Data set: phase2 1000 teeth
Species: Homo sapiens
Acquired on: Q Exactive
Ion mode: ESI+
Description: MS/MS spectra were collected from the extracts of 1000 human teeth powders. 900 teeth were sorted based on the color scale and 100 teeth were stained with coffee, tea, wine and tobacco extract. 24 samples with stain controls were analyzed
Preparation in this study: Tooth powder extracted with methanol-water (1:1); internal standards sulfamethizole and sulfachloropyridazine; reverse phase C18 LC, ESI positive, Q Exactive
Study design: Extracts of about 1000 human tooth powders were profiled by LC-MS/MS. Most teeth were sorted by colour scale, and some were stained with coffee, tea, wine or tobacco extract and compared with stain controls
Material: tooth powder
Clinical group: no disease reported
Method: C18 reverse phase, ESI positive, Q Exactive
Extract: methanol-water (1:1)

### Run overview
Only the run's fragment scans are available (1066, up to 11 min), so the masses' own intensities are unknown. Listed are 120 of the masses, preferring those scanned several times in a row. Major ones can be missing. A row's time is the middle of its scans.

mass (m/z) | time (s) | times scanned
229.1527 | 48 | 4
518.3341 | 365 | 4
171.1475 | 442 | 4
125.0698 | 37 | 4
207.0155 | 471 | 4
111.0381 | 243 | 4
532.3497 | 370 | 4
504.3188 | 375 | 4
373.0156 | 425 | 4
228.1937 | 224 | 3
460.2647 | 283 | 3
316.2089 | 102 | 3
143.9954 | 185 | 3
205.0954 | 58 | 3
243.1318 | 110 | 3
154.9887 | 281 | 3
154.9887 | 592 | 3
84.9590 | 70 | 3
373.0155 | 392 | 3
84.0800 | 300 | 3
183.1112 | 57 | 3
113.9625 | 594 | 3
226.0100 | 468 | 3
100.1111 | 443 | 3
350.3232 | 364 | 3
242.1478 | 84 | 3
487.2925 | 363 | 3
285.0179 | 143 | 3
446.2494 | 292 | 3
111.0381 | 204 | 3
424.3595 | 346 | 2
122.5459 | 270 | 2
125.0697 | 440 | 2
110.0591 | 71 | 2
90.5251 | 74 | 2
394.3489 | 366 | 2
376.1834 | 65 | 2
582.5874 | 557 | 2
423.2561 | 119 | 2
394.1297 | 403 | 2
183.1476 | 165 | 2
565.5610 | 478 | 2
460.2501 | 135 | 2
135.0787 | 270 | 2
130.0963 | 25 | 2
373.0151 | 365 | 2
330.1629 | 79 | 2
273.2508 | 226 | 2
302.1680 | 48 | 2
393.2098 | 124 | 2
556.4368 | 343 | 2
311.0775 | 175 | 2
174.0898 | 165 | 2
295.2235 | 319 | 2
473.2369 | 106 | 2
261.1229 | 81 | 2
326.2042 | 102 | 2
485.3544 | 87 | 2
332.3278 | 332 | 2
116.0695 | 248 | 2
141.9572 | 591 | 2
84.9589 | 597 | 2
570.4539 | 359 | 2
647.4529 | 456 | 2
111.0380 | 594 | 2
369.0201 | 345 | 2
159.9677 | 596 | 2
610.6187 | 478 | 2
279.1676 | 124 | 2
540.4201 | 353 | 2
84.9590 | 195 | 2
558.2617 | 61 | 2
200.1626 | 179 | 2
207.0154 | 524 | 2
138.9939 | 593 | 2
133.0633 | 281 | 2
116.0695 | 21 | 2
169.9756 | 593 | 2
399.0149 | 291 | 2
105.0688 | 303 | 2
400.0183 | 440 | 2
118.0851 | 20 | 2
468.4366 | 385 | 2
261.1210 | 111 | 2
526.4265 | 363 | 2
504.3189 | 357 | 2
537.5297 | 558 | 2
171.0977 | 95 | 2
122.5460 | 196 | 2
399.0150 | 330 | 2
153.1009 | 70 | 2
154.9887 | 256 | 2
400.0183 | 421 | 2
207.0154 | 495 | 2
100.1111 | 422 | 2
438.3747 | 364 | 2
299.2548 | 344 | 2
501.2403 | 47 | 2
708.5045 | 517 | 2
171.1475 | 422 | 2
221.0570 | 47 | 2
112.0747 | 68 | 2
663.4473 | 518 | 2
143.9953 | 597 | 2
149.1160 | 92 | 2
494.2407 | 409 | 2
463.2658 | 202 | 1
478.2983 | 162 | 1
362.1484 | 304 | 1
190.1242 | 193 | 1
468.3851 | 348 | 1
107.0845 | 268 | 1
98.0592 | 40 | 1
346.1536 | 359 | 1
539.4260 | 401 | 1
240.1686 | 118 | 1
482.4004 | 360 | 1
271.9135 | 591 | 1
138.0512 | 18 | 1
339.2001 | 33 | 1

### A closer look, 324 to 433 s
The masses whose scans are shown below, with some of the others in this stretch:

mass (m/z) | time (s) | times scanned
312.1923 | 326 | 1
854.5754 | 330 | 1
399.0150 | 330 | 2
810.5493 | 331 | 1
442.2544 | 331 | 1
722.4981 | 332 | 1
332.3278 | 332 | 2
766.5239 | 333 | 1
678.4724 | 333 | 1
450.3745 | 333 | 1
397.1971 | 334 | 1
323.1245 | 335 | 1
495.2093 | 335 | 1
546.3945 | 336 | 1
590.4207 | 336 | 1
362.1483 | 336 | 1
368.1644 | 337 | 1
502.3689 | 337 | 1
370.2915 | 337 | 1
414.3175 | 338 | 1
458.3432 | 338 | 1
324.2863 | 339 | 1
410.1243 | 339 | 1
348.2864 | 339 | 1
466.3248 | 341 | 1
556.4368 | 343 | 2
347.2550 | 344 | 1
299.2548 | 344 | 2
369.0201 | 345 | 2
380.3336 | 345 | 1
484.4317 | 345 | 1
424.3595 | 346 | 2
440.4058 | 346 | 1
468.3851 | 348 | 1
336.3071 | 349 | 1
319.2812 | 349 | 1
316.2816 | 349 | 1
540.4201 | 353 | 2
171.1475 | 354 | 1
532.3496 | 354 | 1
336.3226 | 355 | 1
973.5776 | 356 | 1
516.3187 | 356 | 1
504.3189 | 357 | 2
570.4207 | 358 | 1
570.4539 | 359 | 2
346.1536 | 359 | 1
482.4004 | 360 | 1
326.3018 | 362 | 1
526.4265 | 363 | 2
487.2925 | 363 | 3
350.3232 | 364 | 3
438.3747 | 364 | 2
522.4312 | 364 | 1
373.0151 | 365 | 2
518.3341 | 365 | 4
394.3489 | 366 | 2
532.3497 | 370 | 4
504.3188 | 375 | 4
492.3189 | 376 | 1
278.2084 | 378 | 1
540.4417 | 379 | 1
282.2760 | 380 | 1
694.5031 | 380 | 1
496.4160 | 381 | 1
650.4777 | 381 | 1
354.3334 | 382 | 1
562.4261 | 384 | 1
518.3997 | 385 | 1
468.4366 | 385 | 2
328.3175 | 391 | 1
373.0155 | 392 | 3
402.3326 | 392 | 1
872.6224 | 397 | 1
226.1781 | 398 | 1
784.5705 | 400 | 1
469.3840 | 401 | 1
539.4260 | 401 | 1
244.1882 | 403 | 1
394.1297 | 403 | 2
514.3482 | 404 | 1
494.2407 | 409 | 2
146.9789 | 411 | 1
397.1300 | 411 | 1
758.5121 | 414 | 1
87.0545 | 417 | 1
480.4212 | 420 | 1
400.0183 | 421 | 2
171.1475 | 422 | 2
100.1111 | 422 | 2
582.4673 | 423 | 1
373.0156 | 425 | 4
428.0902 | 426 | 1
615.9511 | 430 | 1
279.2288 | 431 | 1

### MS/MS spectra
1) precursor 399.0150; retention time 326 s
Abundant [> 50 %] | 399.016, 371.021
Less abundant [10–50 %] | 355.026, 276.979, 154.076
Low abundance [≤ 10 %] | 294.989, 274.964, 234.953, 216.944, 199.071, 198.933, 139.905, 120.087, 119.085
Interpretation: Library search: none. Tentative formulas, best first: C15H16BrN2O6+ 0.51; C21H13Cl2O4+ 0.10. Top candidate: [M+H]+ of C15H15BrN2O6. Assuming C15H16BrN2O6+: fragment formulas: 371.021 C14H16BrN2O5+, 355.026 C14H16BrN2O4+, 276.979 C8H10BrN2O4+, 274.964 C8H8BrN2O4+, 216.944 C2H6BrN2O5+, 198.933 C2H4BrN2O4+, 119.085 C9H11+. Mass differences fit CO to 371.021, CO2 to 355.026.

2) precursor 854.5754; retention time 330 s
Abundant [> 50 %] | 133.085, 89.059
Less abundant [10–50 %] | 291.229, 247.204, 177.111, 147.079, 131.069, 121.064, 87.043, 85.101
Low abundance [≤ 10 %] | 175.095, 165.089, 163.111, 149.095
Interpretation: Tentatively CCCCCCCCCc1ccc(OCCOCCOCCOCCOCCOCCOCCOCCOCCOCCOCCOCCOCCOCCO)cc1 or a related isomer (C43H80O15, [M+NH4]+). Confidence 0.52. Likely class: Phenol ethers.
Assigned peaks: 291.229 C19H31O2+ | 247.204 C17H27O+ | 177.111 C8H17O4+ | 175.095 C8H15O4+ | 165.089 C10H13O2+ | 163.111 C11H15O+ | 149.095 C10H13O+ | 147.079 C10H11O+ | 133.085 C6H13O3+ | 131.069 C6H11O3+ | 121.064 C8H9O+ | 89.059 C4H9O2+ | 87.043 C4H7O2+ | 85.101 C6H13+
Structure candidates for C43H80O15 [M+NH4]+, most likely first: CCCCCCCCCc1ccc(OCCOCCOCCOCCOCCOCCOCCOCCOCCOCCOCCOCCOCCOCCO)cc1 (0.33) | CCC(C)CCC(CC)c1ccc(OCCOCCOCCOCCOCCOCCOCCOCCOCCOCCOCCOCCOCCOCCO)cc1 (0.06) | CCCCCCC(C)(C)c1ccc(OCCOCCOCCOCCOCCOCCOCCOCCOCCOCCOCCOCCOCCOCCO)cc1 (0.04) | not listed (0.57)

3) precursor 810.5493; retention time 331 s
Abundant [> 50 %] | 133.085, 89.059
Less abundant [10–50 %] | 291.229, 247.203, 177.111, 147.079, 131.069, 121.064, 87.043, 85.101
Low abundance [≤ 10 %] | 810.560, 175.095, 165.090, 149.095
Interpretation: Tentatively CCCCCCCCCc1ccc(OCCOCCOCCOCCOCCOCCOCCOCCOCCOCCOCCOCCOCCO)cc1 or a related isomer (C41H76O14, [M+NH4]+). Confidence 0.52. Likely class: Phenol ethers.
Assigned peaks: 810.560 precursor | 291.229 C19H31O2+ | 247.203 C17H27O+ | 177.111 C8H17O4+ | 175.095 C8H15O4+ | 165.090 C10H13O2+ | 149.095 C10H13O+ | 147.079 C10H11O+ | 133.085 C6H13O3+ | 131.069 C6H11O3+ | 121.064 C8H9O+ | 89.059 C4H9O2+ | 87.043 C4H7O2+ | 85.101 C6H13+
Structure candidates for C41H76O14 [M+NH4]+, most likely first: CCCCCCCCCc1ccc(OCCOCCOCCOCCOCCOCCOCCOCCOCCOCCOCCOCCOCCO)cc1 (0.23) | CCCCCCC(C)(C)c1ccc(OCCOCCOCCOCCOCCOCCOCCOCCOCCOCCOCCOCCOCCO)cc1 (0.05) | CCC(C)CCC(CC)c1ccc(OCCOCCOCCOCCOCCOCCOCCOCCOCCOCCOCCOCCOCCO)cc1 (0.05) | CCCCCC(C)(CC)c1ccc(OCCOCCOCCOCCOCCOCCOCCOCCOCCOCCOCCOCCOCCO)cc1 (0.03) | not listed (0.64)

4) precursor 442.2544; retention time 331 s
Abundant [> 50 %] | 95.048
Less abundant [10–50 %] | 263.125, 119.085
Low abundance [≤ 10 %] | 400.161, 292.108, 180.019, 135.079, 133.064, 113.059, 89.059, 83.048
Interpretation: Best ion formula, uncertain: C26H36NO5+. This scan alone may not settle the call. Confidence 0.79.
Assigned peaks: 263.125 C15H19O4+ | 135.079 C9H11O+ | 133.064 C9H9O+ | 119.085 C9H11+ | 113.059 C6H9O2+ | 95.048 C6H7O+ | 83.048 C5H7O+

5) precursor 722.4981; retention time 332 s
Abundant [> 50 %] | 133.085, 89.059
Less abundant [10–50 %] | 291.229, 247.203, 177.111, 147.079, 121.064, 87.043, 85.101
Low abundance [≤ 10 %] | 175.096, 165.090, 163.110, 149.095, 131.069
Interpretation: Tentatively CCCCCCCCCc1ccc(OCCOCCOCCOCCOCCOCCOCCOCCOCCOCCOCCO)cc1 or a related isomer (C37H68O12, [M+NH4]+). Confidence 0.52.
Assigned peaks: 291.229 C19H31O2+ | 247.203 C17H27O+ | 177.111 C8H17O4+ | 175.096 C8H15O4+ | 165.090 C10H13O2+ | 163.110 C11H15O+ | 149.095 C10H13O+ | 147.079 C10H11O+ | 133.085 C6H13O3+ | 131.069 C6H11O3+ | 121.064 C8H9O+ | 89.059 C4H9O2+ | 87.043 C4H7O2+ | 85.101 C6H13+
Structure candidates for C37H68O12 [M+NH4]+, most likely first: CCCCCCCCCc1ccc(OCCOCCOCCOCCOCCOCCOCCOCCOCCOCCOCCO)cc1 (0.37) | CCCCCCC(C)(C)c1ccc(OCCOCCOCCOCCOCCOCCOCCOCCOCCOCCOCCO)cc1 (0.11) | CCC(C)CCC(CC)c1ccc(OCCOCCOCCOCCOCCOCCOCCOCCOCCOCCOCCO)cc1 (0.06) | not listed (0.46)

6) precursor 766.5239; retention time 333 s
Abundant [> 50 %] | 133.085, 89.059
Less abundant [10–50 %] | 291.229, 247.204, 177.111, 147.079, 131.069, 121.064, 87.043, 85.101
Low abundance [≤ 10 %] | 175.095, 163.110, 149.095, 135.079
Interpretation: Tentatively CCCCCCCCCc1ccc(OCCOCCOCCOCCOCCOCCOCCOCCOCCOCCOCCOCCO)cc1 or a related isomer (C39H72O13, [M+NH4]+). Confidence 0.52.
Assigned peaks: 291.229 C19H31O2+ | 247.204 C17H27O+ | 177.111 C8H17O4+ | 175.095 C8H15O4+ | 163.110 C11H15O+ | 149.095 C10H13O+ | 147.079 C10H11O+ | 135.079 C9H11O+ | 133.085 C6H13O3+ | 131.069 C6H11O3+ | 121.064 C8H9O+ | 89.059 C4H9O2+ | 87.043 C4H7O2+ | 85.101 C6H13+
Structure candidates for C39H72O13 [M+NH4]+, most likely first: CCCCCCCCCc1ccc(OCCOCCOCCOCCOCCOCCOCCOCCOCCOCCOCCOCCO)cc1 (0.33) | CCCCCCC(C)(C)c1ccc(OCCOCCOCCOCCOCCOCCOCCOCCOCCOCCOCCOCCO)cc1 (0.04) | not listed (0.63)

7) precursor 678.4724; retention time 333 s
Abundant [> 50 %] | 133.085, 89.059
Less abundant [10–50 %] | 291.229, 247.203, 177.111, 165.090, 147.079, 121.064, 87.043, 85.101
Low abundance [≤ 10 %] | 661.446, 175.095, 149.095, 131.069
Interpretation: Tentatively CCCCCCCCCc1ccc(OCCOCCOCCOCCOCCOCCOCCOCCOCCOCCO)cc1 or a related isomer (C35H64O11, [M+NH4]+). Confidence 0.52. Likely class: Phenol ethers.
Assigned peaks: 661.446 C35H65O11+ loss of NH3 | 291.229 C19H31O2+ | 247.203 C17H27O+ | 177.111 C8H17O4+ | 175.095 C8H15O4+ | 165.090 C10H13O2+ | 149.095 C10H13O+ | 147.079 C10H11O+ | 133.085 C6H13O3+ | 131.069 C6H11O3+ | 121.064 C8H9O+ | 89.059 C4H9O2+ | 87.043 C4H7O2+ | 85.101 C6H13+
Structure candidates for C35H64O11 [M+NH4]+, most likely first: CCCCCCCCCc1ccc(OCCOCCOCCOCCOCCOCCOCCOCCOCCOCCO)cc1 (0.18) | CCCCCCC(C)(C)c1ccc(OCCOCCOCCOCCOCCOCCOCCOCCOCCOCCO)cc1 (0.14) | CC(C)CC(C)CC(C)c1ccc(OCCOCCOCCOCCOCCOCCOCCOCCOCCOCCO)cc1 (0.06) | not listed (0.62)

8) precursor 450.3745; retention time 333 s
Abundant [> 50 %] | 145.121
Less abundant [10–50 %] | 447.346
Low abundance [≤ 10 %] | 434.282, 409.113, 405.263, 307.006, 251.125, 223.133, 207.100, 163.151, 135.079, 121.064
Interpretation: Best ion formula, uncertain: C24H52NO6+. Confidence 0.53.
Assigned peaks: 145.121 C8H17O2+ | 135.079 C9H11O+ | 121.064 C8H9O+

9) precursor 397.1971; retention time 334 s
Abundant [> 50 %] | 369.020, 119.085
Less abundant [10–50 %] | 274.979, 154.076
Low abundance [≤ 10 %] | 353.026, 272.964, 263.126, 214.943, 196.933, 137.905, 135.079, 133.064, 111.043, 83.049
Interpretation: Composition C24H29O5+; not identified further. This scan alone may not settle the call. Confidence 0.94.
Assigned peaks: 154.076 C12H10+• | 119.085 C9H11+
Structure candidates for C24H30O6 [M+H-H2O]+, most likely first: Dimethyldibenzylidene sorbitol, Cc1ccc(C2OC3COC(c4ccc(C)c(C)c4)OC3C(C(O)CO)O2)cc1C (0.17) | Cc1ccc(C)c(C2OC3COC(c4cc(C)ccc4C)OC3C(C(O)CO)O2)c1 (0.06) | not listed (0.77)

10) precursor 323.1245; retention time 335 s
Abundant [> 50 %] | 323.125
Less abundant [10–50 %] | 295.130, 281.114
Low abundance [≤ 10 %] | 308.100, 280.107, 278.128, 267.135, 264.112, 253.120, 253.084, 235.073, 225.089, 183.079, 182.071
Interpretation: Composition C20H19O4+; not identified further. Confidence 0.99.
Assigned peaks: 323.125 precursor | 295.130 C19H19O3+ loss of CO | 281.114 C18H17O3+ loss of C2H2O | 280.107 C18H16O3+• | 278.128 C19H18O2+• | 267.135 C18H19O2+ loss of C2O2 | 264.112 C18H16O2+• | 253.120 C17H17O2+ loss of C3H2O2 | 253.084 C16H13O3+ loss of C4H6O | 235.073 C16H11O2+ loss of C4H8O2 | 225.089 C15H13O2+ loss of C5H6O2 | 183.079 C13H11O+

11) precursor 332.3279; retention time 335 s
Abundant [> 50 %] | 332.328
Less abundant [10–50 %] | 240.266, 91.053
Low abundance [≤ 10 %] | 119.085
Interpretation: [M]+ of C23H42N: Benzyl-dimethyl-tetradecylammonium, CCCCCCCCCCCCCC[N+](C)(C)Cc1ccccc1, or an isomer much like it. Confidence 0.99. Likely class: Benzene and substituted derivatives.
Assigned peaks: 332.328 precursor | 240.266 C16H34N+ loss of C7H8 | 119.085 C9H11+ | 91.053 C7H7+

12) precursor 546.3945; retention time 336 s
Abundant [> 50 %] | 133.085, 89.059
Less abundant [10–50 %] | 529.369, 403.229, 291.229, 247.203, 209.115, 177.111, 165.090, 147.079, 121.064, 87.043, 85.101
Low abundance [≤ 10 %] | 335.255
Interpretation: Tentatively CCCCCCCCCc1ccc(OCCOCCOCCOCCOCCOCCOCCO)cc1 or a related isomer (C29H52O8, [M+NH4]+). Confidence 0.52. Likely class: Benzene and substituted derivatives.
Assigned peaks: 529.369 C29H53O8+ loss of NH3 | 403.229 C20H35O8+ | 291.229 C19H31O2+ | 247.203 C17H27O+ | 209.115 C12H17O3+ | 165.090 C10H13O2+ | 147.079 C10H11O+ | 121.064 C8H9O+ | 87.043 C4H7O2+ | 85.101 C6H13+
Structure candidates for C29H52O8 [M+NH4]+, most likely first: CCCCCCCCCc1ccc(OCCOCCOCCOCCOCCOCCOCCO)cc1 (0.22) | CCCCCCC(C)(C)c1ccc(OCCOCCOCCOCCOCCOCCOCCO)cc1 (0.18) | not listed (0.60)

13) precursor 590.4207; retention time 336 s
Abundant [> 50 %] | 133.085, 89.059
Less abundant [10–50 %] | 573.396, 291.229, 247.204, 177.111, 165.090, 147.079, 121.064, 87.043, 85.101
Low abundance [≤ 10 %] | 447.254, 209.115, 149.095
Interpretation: Tentatively CCCCCCCCCc1ccc(OCCOCCOCCOCCOCCOCCOCCOCCO)cc1 or a related isomer (C31H56O9, [M+NH4]+). Confidence 0.52. Likely class: Phenol ethers.
Assigned peaks: 573.396 C31H57O9+ loss of NH3 | 447.254 C22H39O9+ | 291.229 C19H31O2+ | 247.204 C17H27O+ | 209.115 C12H17O3+ | 165.090 C10H13O2+ | 149.095 C10H13O+ | 147.079 C10H11O+ | 121.064 C8H9O+ | 87.043 C4H7O2+ | 85.101 C6H13+
Structure candidates for C31H56O9 [M+NH4]+, most likely first: CCCCCCCCCc1ccc(OCCOCCOCCOCCOCCOCCOCCOCCO)cc1 (0.30) | CCCCCCC(C)(C)c1ccc(OCCOCCOCCOCCOCCOCCOCCOCCO)cc1 (0.20) | not listed (0.50)

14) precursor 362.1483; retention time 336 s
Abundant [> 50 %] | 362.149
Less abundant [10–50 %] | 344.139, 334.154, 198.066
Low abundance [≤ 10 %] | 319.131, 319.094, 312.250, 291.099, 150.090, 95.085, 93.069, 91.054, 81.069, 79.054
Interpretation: C20H25ClNO3+; most likely C20H24ClNO3 as [M+H]+. No structure assigned. This scan alone may not settle the call. Confidence 0.70.
Assigned peaks: 362.149 precursor | 344.139 C20H23ClNO2+ loss of H2O | 334.154 C19H25ClNO2+ loss of CO | 198.066 C10H13ClNO+ | 95.085 C7H11+ | 93.069 C7H9+ | 81.069 C6H9+ | 79.054 C6H7+
Structure candidates for C20H24ClNO3 [M+H]+, most likely first: CCc1cc(N2C(=O)C(=O)C(C(C)=O)C2C2CCCCC2)ccc1Cl (0.11) | not listed (0.89)

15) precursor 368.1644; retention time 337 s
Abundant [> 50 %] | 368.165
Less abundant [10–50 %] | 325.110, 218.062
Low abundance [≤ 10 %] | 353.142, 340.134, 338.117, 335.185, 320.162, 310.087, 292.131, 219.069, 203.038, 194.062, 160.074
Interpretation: C22H26NO2S+; most likely C22H25NO2S as [M+H]+. No structure assigned. Confidence 0.81.
Assigned peaks: 368.165 precursor | 353.142 C21H23NO2S+• | 338.117 C20H20NO2S+ loss of C2H6 | 335.185 C22H25NO2+• | 325.110 C19H19NO2S+• | 320.162 C21H22NO2+ loss of CH4S | 310.087 C18H16NO2S+ loss of C4H10 | 292.131 C19H18NO2+ loss of C3H8S | 219.069 C12H13NOS+• | 218.062 C12H12NOS+ | 194.062 C10H12NOS+

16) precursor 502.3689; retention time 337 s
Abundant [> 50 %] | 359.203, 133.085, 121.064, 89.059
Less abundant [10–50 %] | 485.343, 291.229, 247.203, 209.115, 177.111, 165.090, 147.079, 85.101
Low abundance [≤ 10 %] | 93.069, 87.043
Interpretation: C27H52NO7+; most likely C27H48O7 as [M+NH4]+. No structure assigned. Confidence 1.00.
Assigned peaks: 485.343 C27H49O7+ loss of NH3 | 359.203 C18H31O7+ | 247.203 C17H27O+ | 209.115 C12H17O3+ | 165.090 C10H13O2+ | 147.079 C10H11O+ | 121.064 C8H9O+ | 93.069 C7H9+ | 87.043 C4H7O2+ | 85.101 C6H13+
Structure candidates for C27H48O7 [M+NH4]+, most likely first: CCCCCCC(C)(C)c1ccc(OCCOCCOCCOCCOCCOCCO)cc1 (0.21) | CCCCCCCCCc1ccc(OCCOCCOCCOCCOCCOCCO)cc1 (0.14) | not listed (0.65)

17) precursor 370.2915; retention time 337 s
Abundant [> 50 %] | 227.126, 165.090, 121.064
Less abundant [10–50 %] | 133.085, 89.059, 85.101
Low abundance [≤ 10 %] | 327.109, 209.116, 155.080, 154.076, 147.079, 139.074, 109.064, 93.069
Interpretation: C21H40NO4+; most likely C21H36O4 as [M+NH4]+. No structure assigned. Confidence 0.98.
Assigned peaks: 227.126 C12H19O4+ | 165.090 C10H13O2+ | 147.079 C10H11O+ | 139.074 C8H11O2+ | 121.064 C8H9O+ | 93.069 C7H9+ | 85.101 C6H13+
Structure candidates for C21H36O4 [M+NH4]+, most likely first: CCCCCCC(C)(C)c1ccc(OCCOCCOCCO)cc1 (0.29) | not listed (0.71)

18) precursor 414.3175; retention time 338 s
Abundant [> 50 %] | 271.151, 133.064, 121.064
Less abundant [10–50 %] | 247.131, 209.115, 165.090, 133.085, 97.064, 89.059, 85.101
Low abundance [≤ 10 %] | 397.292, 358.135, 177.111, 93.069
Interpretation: C23H44NO5+; most likely C23H40O5 as [M+NH4]+. No structure assigned. Confidence 0.97.
Assigned peaks: 397.292 C23H41O5+ loss of NH3 | 271.151 C14H23O5+ | 209.115 C12H17O3+ | 165.090 C10H13O2+ | 133.064 C9H9O+ | 121.064 C8H9O+ | 97.064 C6H9O+ | 93.069 C7H9+ | 85.101 C6H13+

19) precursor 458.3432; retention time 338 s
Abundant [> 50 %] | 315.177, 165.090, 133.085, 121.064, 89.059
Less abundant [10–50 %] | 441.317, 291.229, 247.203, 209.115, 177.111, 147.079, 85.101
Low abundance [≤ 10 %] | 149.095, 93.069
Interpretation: C25H48NO6+; most likely C25H44O6 as [M+NH4]+. No structure assigned. Confidence 1.00. Likely class: Benzene and substituted derivatives.
Assigned peaks: 441.317 C25H45O6+ loss of NH3 | 315.177 C16H27O6+ | 247.203 C17H27O+ | 209.115 C12H17O3+ | 165.090 C10H13O2+ | 149.095 C10H13O+ | 147.079 C10H11O+ | 121.064 C8H9O+ | 93.069 C7H9+ | 85.101 C6H13+
Structure candidates for C25H44O6 [M+NH4]+, most likely first: CCCCCCC(C)(C)c1ccc(OCCOCCOCCOCCOCCO)cc1 (0.28) | CCCCCCCCCc1ccc(OCCOCCOCCOCCOCCO)cc1 (0.14) | not listed (0.58)

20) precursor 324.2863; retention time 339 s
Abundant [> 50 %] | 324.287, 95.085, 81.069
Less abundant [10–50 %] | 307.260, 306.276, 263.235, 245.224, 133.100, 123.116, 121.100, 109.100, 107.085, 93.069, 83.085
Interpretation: C20H38NO2+; most likely C20H37NO2 as [M+H]+. No structure assigned. Confidence 0.97.
Assigned peaks: 324.287 precursor | 307.260 C20H35O2+ loss of NH3 | 306.276 C20H36NO+ loss of H2O | 263.235 C18H31O+ loss of C2H7NO | 245.224 C18H29+ | 133.100 C10H13+ | 123.116 C9H15+ | 121.100 C9H13+ | 109.100 C8H13+ | 107.085 C8H11+ | 95.085 C7H11+ | 93.069 C7H9+ | 83.085 C6H11+ | 81.069 C6H9+

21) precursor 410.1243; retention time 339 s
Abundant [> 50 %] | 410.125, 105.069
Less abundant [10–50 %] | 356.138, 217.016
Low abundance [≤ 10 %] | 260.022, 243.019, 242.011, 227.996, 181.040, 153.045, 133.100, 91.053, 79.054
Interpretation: C21H26Cl2NO3+; most likely C21H25Cl2NO3 as [M+H]+. No structure assigned. Confidence 0.87.
Assigned peaks: 410.125 precursor | 356.138 C21H23ClNO2+ | 260.022 C11H12Cl2NO2+ | 217.016 C10H11Cl2O+ | 181.040 C10H10ClO+ | 153.045 C9H10Cl+ | 105.069 C8H9+

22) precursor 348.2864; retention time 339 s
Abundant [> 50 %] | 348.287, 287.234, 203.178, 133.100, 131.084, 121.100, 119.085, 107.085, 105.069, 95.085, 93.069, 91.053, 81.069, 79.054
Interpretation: C22H37NO2, seen as [M+H]+: NAE 20:4.
Assigned peaks: 348.287 precursor | 287.234 C20H31O+ loss of C2H7NO | 203.178 C15H23+ | 133.100 C10H13+ | 131.084 C10H11+ | 121.100 C9H13+ | 119.085 C9H11+ | 107.085 C8H11+ | 105.069 C8H9+ | 95.085 C7H11+ | 93.069 C7H9+ | 91.053 C7H7+ | 81.069 C6H9+ | 79.054 C6H7+

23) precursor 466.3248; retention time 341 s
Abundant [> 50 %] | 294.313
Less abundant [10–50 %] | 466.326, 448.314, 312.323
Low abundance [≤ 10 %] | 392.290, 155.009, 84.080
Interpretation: C23H49NO6P+; most likely C23H48NO6P as [M+H]+. No structure assigned. Confidence 0.97.
Assigned peaks: 466.326 precursor | 448.314 C23H47NO5P+ loss of H2O | 392.290 C20H43NO4P+ loss of C3H6O2 | 312.323 C20H42NO+ | 294.313 C20H40N+ | 155.009 C3H8O5P+ | 84.080 C5H10N+

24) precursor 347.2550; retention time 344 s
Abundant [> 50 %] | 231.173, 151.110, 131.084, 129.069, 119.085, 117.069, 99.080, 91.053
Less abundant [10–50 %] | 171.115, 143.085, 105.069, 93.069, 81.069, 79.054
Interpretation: Composition C22H35O3+; not identified further. Confidence 1.00.
Assigned peaks: 231.173 C16H23O+ | 171.115 C13H15+ | 151.110 C10H15O+ | 143.085 C11H11+ | 131.084 C10H11+ | 129.069 C10H9+ | 119.085 C9H11+ | 117.069 C9H9+ | 105.069 C8H9+ | 99.080 C6H11O+ | 93.069 C7H9+ | 91.053 C7H7+ | 81.069 C6H9+ | 79.054 C6H7+

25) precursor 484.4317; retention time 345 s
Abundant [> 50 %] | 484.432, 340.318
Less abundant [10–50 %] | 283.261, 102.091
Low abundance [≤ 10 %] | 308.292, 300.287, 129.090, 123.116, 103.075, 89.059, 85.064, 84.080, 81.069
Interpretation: Composition C29H58NO4+; not identified further. Confidence 0.92. Likely class: Fatty Acyls.
Assigned peaks: 484.432 precursor | 340.318 C21H42NO2+ | 308.292 C20H38NO+ | 300.287 C18H38NO2+ | 283.261 C18H35O2+ | 129.090 C7H13O2+ | 123.116 C9H15+ | 103.075 C5H11O2+ | 102.091 C5H12NO+ | 85.064 C5H9O+ | 84.080 C5H10N+ | 81.069 C6H9+

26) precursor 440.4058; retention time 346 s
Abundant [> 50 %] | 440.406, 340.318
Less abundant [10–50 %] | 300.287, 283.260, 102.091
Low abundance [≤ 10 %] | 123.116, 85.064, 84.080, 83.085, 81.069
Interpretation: C27H54NO3+; most likely C27H53NO3 as [M+H]+. No structure assigned. Confidence 0.98. Likely class: Fatty Acyls.
Assigned peaks: 440.406 precursor | 340.318 C21H42NO2+ | 300.287 C18H38NO2+ | 283.260 C18H35O2+ | 123.116 C9H15+ | 102.091 C5H12NO+ | 85.064 C5H9O+ | 84.080 C5H10N+
Structure candidates for C27H53NO3 [M+H]+, most likely first: CCCCCCCCCCCCCCCC(=O)OCCN1C(C)(C)CC(O)CC1(C)C (in silico) (0.20) | not listed (0.80)

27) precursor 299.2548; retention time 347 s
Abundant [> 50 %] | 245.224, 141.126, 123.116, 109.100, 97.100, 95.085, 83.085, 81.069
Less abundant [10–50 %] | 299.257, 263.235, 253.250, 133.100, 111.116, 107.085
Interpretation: Composition C18H35O3+; not identified further. Confidence 1.00.
Assigned peaks: 299.257 precursor | 263.235 C18H31O+ loss of 2 H2O | 253.250 C17H33O+ loss of CH2O2 | 245.224 C18H29+ loss of 3 H2O | 141.126 C9H17O+ | 133.100 C10H13+ | 123.116 C9H15+ | 111.116 C8H15+ | 109.100 C8H13+ | 107.085 C8H11+ | 97.100 C7H13+ | 95.085 C7H11+ | 83.085 C6H11+ | 81.069 C6H9+

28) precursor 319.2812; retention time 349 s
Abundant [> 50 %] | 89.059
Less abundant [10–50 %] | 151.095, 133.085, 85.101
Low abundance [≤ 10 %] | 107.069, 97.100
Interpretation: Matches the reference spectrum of Triethylene Glycol Monododecyl Ether. Formula C18H38O4, ion [M+H]+, structure CCCCCCCCCCCCOCCOCCOCCO. The spectrum does not place double bonds or branches.
Assigned peaks: 151.095 C6H15O4+ | 107.069 C4H11O3+ | 97.100 C7H13+ | 85.101 C6H13+

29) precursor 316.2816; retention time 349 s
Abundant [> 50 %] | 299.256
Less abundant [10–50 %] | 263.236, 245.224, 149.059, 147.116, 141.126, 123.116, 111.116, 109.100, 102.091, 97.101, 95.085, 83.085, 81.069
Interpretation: Composition C18H38NO3+; not identified further. Confidence 1.00. Likely class: Fatty Acyls.
Assigned peaks: 299.256 C18H35O3+ loss of NH3 | 245.224 C18H29+ | 147.116 C11H15+ | 141.126 C9H17O+ | 123.116 C9H15+ | 111.116 C8H15+ | 109.100 C8H13+ | 97.101 C7H13+ | 95.085 C7H11+ | 83.085 C6H11+ | 81.069 C6H9+

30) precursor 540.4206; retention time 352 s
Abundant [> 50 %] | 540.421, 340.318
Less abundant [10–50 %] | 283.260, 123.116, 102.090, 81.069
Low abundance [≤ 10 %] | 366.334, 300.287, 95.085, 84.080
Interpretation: Composition C31H58NO6+; not identified further. Confidence 0.99. Likely class: Fatty Acyls.
Assigned peaks: 540.421 precursor | 340.318 C21H42NO2+ | 283.260 C18H35O2+ | 123.116 C9H15+ | 102.090 C5H12NO+ | 84.080 C5H10N+ | 81.069 C6H9+

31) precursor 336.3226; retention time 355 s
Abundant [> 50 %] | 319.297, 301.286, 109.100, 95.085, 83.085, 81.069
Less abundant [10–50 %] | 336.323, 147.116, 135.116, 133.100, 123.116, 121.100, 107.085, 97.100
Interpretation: C22H42NO+; most likely C22H41NO as [M+H]+. No structure assigned. Confidence 0.95.
Assigned peaks: 336.323 precursor | 319.297 C22H39O+ loss of NH3 | 301.286 C22H37+ loss of H2O + NH3 | 147.116 C11H15+ | 135.116 C10H15+ | 133.100 C10H13+ | 123.116 C9H15+ | 121.100 C9H13+ | 109.100 C8H13+ | 107.085 C8H11+ | 97.100 C7H13+ | 95.085 C7H11+ | 83.085 C6H11+ | 81.069 C6H9+

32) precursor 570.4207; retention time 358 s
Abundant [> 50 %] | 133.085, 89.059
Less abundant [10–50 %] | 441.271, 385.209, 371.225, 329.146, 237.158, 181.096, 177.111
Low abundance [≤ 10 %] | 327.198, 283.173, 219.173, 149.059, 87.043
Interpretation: Antioxidant 1024, CC(C)(C)c1cc(CCC(=O)NNC(=O)CCc2cc(C(C)(C)C)c(O)c(C(C)(C)C)c2)cc(C(C)(C)C)c1O; C34H52N2O4, [M+NH4]+. No standard was run. Confidence 0.92.
Assigned peaks: 441.271 C26H37N2O4+ | 385.209 C22H29N2O4+ | 329.146 C18H21N2O4+ | 237.158 C13H21N2O2+ | 219.173 C15H23O+ (*Cc1cc(C(C)(C)C)c(O)c(C(C)(C)C)c1) | 181.096 C9H13N2O2+ | 149.059 C9H9O2+ | 87.043 C4H7O2+
Structure candidates for C34H52N2O4 [M+NH4]+, most likely first: Antioxidant 1024, CC(C)(C)c1cc(CCC(=O)NNC(=O)CCc2cc(C(C)(C)C)c(O)c(C(C)(C)C)c2)cc(C(C)(C)C)c1O (0.92) | not listed (0.08)

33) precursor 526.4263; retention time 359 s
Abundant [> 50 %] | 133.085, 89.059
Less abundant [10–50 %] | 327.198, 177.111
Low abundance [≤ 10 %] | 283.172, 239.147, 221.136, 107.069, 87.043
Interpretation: C27H60NO8+; most likely C27H56O8 as [M+NH4]+. No structure assigned. Confidence 0.99. Likely class: Organooxygen compounds.
Assigned peaks: 327.198 C14H31O8+ | 283.172 C12H27O7+
Structure candidates for C27H56O8 [M+NH4]+, most likely first: CCCCCCCCCCCCCOCCOCCOCCOCCOCCOCCOCCO (0.19) | CCCCCCCCCCCC(C)OCCOCCOCCOCCOCCOCCOCCO (in silico) (0.10) | not listed (0.71)

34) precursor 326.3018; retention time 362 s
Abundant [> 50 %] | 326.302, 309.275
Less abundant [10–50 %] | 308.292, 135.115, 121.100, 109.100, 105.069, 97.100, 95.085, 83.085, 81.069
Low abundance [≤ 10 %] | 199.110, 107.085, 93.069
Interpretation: [M+H]+ of NAE 18:1, C20H39NO2. Confidence 0.96.
Assigned peaks: 326.302 precursor | 309.275 C20H37O2+ loss of NH3 | 308.292 C20H38NO+ loss of H2O | 135.115 C10H15+ | 121.100 C9H13+ | 109.100 C8H13+ | 107.085 C8H11+ | 105.069 C8H9+ | 97.100 C7H13+ | 95.085 C7H11+ | 93.069 C7H9+ | 83.085 C6H11+ | 81.069 C6H9+

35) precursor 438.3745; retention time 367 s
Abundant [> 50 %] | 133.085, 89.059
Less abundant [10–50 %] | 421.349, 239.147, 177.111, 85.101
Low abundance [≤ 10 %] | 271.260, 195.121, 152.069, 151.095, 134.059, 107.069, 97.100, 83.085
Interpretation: C23H52NO6+; most likely C23H48O6 as [M+NH4]+. No structure assigned. Confidence 0.99. Likely class: Organooxygen compounds.
Assigned peaks: 421.349 C23H49O6+ loss of NH3 | 239.147 C10H23O6+ | 195.121 C8H19O5+ | 151.095 C6H15O4+ | 85.101 C6H13+

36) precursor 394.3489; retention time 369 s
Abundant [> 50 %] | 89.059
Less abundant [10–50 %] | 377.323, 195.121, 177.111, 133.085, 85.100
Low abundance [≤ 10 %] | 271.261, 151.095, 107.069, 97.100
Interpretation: C21H48NO5+; most likely C21H44O5 as [M+NH4]+. No structure assigned. Confidence 0.96.
Assigned peaks: 377.323 C21H45O5+ loss of NH3 | 195.121 C8H19O5+ | 151.095 C6H15O4+ | 107.069 C4H11O3+ | 85.100 C6H13+
Structure candidates for C21H44O5 [M+NH4]+, most likely first: 2-[2-[2-(2-tridecoxyethoxy)ethoxy]ethoxy]ethanol, CCCCCCCCCCCCCOCCOCCOCCOCCO (0.13) | 2-[2-[2-(2-tridecan-7-yloxyethoxy)ethoxy]ethoxy]ethanol, CCCCCCC(CCCCCC)OCCOCCOCCOCCO (0.06) | CCCCCCCCCCCC(C)OCCOCCOCCOCCO (in silico) (0.04) | not listed (0.77)

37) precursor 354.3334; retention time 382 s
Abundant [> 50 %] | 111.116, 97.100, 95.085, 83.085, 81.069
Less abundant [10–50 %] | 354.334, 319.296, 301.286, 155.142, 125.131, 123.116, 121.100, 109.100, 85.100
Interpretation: Composition C22H44NO2+; not identified further. Confidence 0.96.
Assigned peaks: 354.334 precursor | 319.296 C22H39O+ loss of H2O + NH3 | 301.286 C22H37+ loss of 2 H2O + NH3 | 155.142 C10H19O+ | 125.131 C9H17+ | 123.116 C9H15+ | 121.100 C9H13+ | 111.116 C8H15+ | 109.100 C8H13+ | 97.100 C7H13+ | 95.085 C7H11+ | 85.100 C6H13+ | 83.085 C6H11+ | 81.069 C6H9+

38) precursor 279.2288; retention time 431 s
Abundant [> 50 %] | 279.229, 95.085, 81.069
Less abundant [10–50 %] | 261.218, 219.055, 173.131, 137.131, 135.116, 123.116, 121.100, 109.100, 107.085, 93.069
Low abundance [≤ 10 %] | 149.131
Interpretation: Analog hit: FA 20:2 | [M+H]+ | delta -30.0470 | -C2H6. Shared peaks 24, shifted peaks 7. That gives C18H30O2 ([M+H]+). The formula is firmer than the structure.
Assigned peaks: 279.229 precursor | 261.218 C18H29O+ loss of H2O | 149.131 C11H17+ | 137.131 C10H17+ | 135.116 C10H15+ | 123.116 C9H15+ | 121.100 C9H13+ | 109.100 C8H13+ | 107.085 C8H11+ | 95.085 C7H11+ | 93.069 C7H9+ | 81.069 C6H9+

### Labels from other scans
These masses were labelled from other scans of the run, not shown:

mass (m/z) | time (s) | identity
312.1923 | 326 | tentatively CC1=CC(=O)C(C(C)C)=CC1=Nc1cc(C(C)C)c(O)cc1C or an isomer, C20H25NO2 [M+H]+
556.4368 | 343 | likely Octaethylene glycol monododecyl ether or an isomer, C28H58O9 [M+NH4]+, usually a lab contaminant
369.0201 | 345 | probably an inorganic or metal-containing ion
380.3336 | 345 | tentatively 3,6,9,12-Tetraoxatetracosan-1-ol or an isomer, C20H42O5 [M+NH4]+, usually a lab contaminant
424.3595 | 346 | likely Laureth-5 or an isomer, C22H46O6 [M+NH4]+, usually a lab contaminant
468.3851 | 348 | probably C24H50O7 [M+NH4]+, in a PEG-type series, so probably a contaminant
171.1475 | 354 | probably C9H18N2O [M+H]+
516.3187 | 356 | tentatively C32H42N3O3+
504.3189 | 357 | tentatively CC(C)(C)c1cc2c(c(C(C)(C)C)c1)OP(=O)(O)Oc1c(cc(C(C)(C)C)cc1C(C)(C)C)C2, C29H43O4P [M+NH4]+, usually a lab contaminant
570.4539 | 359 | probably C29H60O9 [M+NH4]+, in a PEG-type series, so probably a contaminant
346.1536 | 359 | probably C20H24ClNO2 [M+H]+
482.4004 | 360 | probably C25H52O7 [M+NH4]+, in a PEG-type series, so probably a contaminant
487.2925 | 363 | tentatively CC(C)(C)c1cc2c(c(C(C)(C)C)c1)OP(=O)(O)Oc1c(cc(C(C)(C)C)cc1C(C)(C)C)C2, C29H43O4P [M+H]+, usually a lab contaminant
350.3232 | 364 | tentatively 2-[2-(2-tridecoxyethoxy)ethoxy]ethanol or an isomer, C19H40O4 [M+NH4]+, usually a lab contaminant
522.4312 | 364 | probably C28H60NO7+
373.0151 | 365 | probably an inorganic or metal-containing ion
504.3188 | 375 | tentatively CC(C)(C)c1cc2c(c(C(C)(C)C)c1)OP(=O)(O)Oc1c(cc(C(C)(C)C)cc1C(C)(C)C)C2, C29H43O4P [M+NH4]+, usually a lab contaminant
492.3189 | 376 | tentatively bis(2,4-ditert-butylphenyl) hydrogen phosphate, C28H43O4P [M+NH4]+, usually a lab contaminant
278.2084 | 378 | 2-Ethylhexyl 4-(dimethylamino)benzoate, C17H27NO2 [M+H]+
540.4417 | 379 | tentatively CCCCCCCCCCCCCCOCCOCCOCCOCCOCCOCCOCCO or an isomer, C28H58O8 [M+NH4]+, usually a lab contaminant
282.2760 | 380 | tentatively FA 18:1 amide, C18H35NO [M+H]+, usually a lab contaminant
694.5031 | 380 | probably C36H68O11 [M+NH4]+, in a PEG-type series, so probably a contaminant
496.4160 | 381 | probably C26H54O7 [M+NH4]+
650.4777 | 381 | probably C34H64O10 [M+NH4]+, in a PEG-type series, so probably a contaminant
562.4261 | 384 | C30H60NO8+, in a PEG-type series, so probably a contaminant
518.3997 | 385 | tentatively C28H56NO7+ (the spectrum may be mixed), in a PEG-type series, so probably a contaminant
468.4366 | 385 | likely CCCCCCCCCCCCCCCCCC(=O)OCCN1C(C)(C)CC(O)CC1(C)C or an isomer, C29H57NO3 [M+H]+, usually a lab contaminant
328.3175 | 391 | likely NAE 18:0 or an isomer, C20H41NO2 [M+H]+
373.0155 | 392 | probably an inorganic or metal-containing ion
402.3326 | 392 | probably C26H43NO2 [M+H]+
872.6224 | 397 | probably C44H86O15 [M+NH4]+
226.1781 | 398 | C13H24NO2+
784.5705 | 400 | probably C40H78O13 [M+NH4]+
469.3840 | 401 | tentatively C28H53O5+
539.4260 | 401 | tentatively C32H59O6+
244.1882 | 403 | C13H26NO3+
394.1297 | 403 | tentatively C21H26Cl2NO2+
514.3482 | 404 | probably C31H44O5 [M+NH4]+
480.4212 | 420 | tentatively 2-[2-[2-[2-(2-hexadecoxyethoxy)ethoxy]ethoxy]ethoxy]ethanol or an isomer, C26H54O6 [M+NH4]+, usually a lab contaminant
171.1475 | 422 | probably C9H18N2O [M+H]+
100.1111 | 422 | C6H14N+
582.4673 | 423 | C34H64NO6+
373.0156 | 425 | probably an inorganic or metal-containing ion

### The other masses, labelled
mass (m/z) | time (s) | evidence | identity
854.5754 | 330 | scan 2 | tentatively CCCCCCCCCc1ccc(OCCOCCOCCOCCOCCOCCOCCOCCOCCOCCOCCOCCOCCOCCO)cc1 or an isomer, C43H80O15 [M+NH4]+, usually a lab contaminant
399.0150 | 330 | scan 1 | unlabelled
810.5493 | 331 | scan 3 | tentatively CCCCCCCCCc1ccc(OCCOCCOCCOCCOCCOCCOCCOCCOCCOCCOCCOCCOCCO)cc1 or an isomer, C41H76O14 [M+NH4]+, usually a lab contaminant
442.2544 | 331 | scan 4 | tentatively C26H36NO5+
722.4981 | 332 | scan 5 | tentatively CCCCCCCCCc1ccc(OCCOCCOCCOCCOCCOCCOCCOCCOCCOCCOCCO)cc1 or an isomer, C37H68O12 [M+NH4]+, usually a lab contaminant
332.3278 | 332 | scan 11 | Benzyl-dimethyl-tetradecylammonium or an isomer, C23H42N [M]+, usually a lab contaminant
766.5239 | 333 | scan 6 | tentatively CCCCCCCCCc1ccc(OCCOCCOCCOCCOCCOCCOCCOCCOCCOCCOCCOCCO)cc1 or an isomer, C39H72O13 [M+NH4]+, usually a lab contaminant
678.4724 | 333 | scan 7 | tentatively CCCCCCCCCc1ccc(OCCOCCOCCOCCOCCOCCOCCOCCOCCOCCO)cc1 or an isomer, C35H64O11 [M+NH4]+, usually a lab contaminant
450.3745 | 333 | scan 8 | tentatively C24H52NO6+
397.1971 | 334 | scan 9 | probably C24H29O5+
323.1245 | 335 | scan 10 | C20H19O4+
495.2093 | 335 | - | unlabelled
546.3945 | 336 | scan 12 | tentatively CCCCCCCCCc1ccc(OCCOCCOCCOCCOCCOCCOCCO)cc1 or an isomer, C29H52O8 [M+NH4]+, usually a lab contaminant
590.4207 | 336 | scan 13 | tentatively CCCCCCCCCc1ccc(OCCOCCOCCOCCOCCOCCOCCOCCO)cc1 or an isomer, C31H56O9 [M+NH4]+, usually a lab contaminant
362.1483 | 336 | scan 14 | probably C20H24ClNO3 [M+H]+
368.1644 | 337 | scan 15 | probably C22H25NO2S [M+H]+
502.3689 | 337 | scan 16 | probably C27H48O7 [M+NH4]+, in a PEG-type series, so probably a contaminant
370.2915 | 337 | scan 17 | probably C21H36O4 [M+NH4]+, in a PEG-type series, so probably a contaminant
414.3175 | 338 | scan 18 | probably C23H40O5 [M+NH4]+, in a PEG-type series, so probably a contaminant
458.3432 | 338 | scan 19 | probably C25H44O6 [M+NH4]+, in a PEG-type series, so probably a contaminant
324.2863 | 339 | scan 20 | probably C20H37NO2 [M+H]+
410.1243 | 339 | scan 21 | probably C21H25Cl2NO3 [M+H]+
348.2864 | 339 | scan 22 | putatively NAE 20:4, C22H37NO2 [M+H]+
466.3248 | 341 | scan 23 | probably C23H48NO6P [M+H]+
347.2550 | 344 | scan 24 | C22H35O3+
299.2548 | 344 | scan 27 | C18H35O3+
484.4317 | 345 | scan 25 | C29H58NO4+
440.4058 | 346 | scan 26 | probably C27H53NO3 [M+H]+
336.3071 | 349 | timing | probably [M+NH4]+ of the molecule that gives 319.2812 (putatively Triethylene Glycol Monododecyl Ether or an isomer), usually a lab contaminant
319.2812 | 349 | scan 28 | putatively Triethylene Glycol Monododecyl Ether or an isomer, C18H38O4 [M+H]+, usually a lab contaminant
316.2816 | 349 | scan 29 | C18H38NO3+
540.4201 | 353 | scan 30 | C31H58NO6+
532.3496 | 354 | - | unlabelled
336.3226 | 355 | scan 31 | probably C22H41NO [M+H]+
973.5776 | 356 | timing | probably [2M+H]+ of the molecule that gives 504.3189 (C29H43O4P), usually a lab contaminant
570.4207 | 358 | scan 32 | Antioxidant 1024, C34H52N2O4 [M+NH4]+, usually a lab contaminant
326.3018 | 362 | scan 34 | NAE 18:1, C20H39NO2 [M+H]+
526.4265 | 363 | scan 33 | probably C27H56O8 [M+NH4]+, in a PEG-type series, so probably a contaminant
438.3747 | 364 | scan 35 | probably C23H48O6 [M+NH4]+, in a PEG-type series, so probably a contaminant
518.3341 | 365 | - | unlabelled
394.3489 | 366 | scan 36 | probably C21H44O5 [M+NH4]+, in a PEG-type series, so probably a contaminant
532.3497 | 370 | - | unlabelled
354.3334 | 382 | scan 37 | C22H44NO2+
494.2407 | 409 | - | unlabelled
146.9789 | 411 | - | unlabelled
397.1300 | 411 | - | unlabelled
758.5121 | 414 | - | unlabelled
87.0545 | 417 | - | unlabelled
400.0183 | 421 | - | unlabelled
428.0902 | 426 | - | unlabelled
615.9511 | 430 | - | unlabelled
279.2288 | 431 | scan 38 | probably C18H30O2 [M+H]+

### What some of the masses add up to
- At 349 s, 2 masses probably come from one molecule, putatively Triethylene Glycol Monododecyl Ether or an isomer (C18H38O4), usually a lab contaminant: 319.2812 [M+H]+ and 336.3071 [M+NH4]+.
- At 357 s, 2 masses probably come from one molecule, tentatively CC(C)(C)c1cc2c(c(C(C)(C)C)c1)OP(=O)(O)Oc1c(cc(C(C)(C)C)cc1C(C)(C)C)C2 (C29H43O4P), usually a lab contaminant: 504.3189 [M+NH4]+ and 973.5776 [2M+H]+.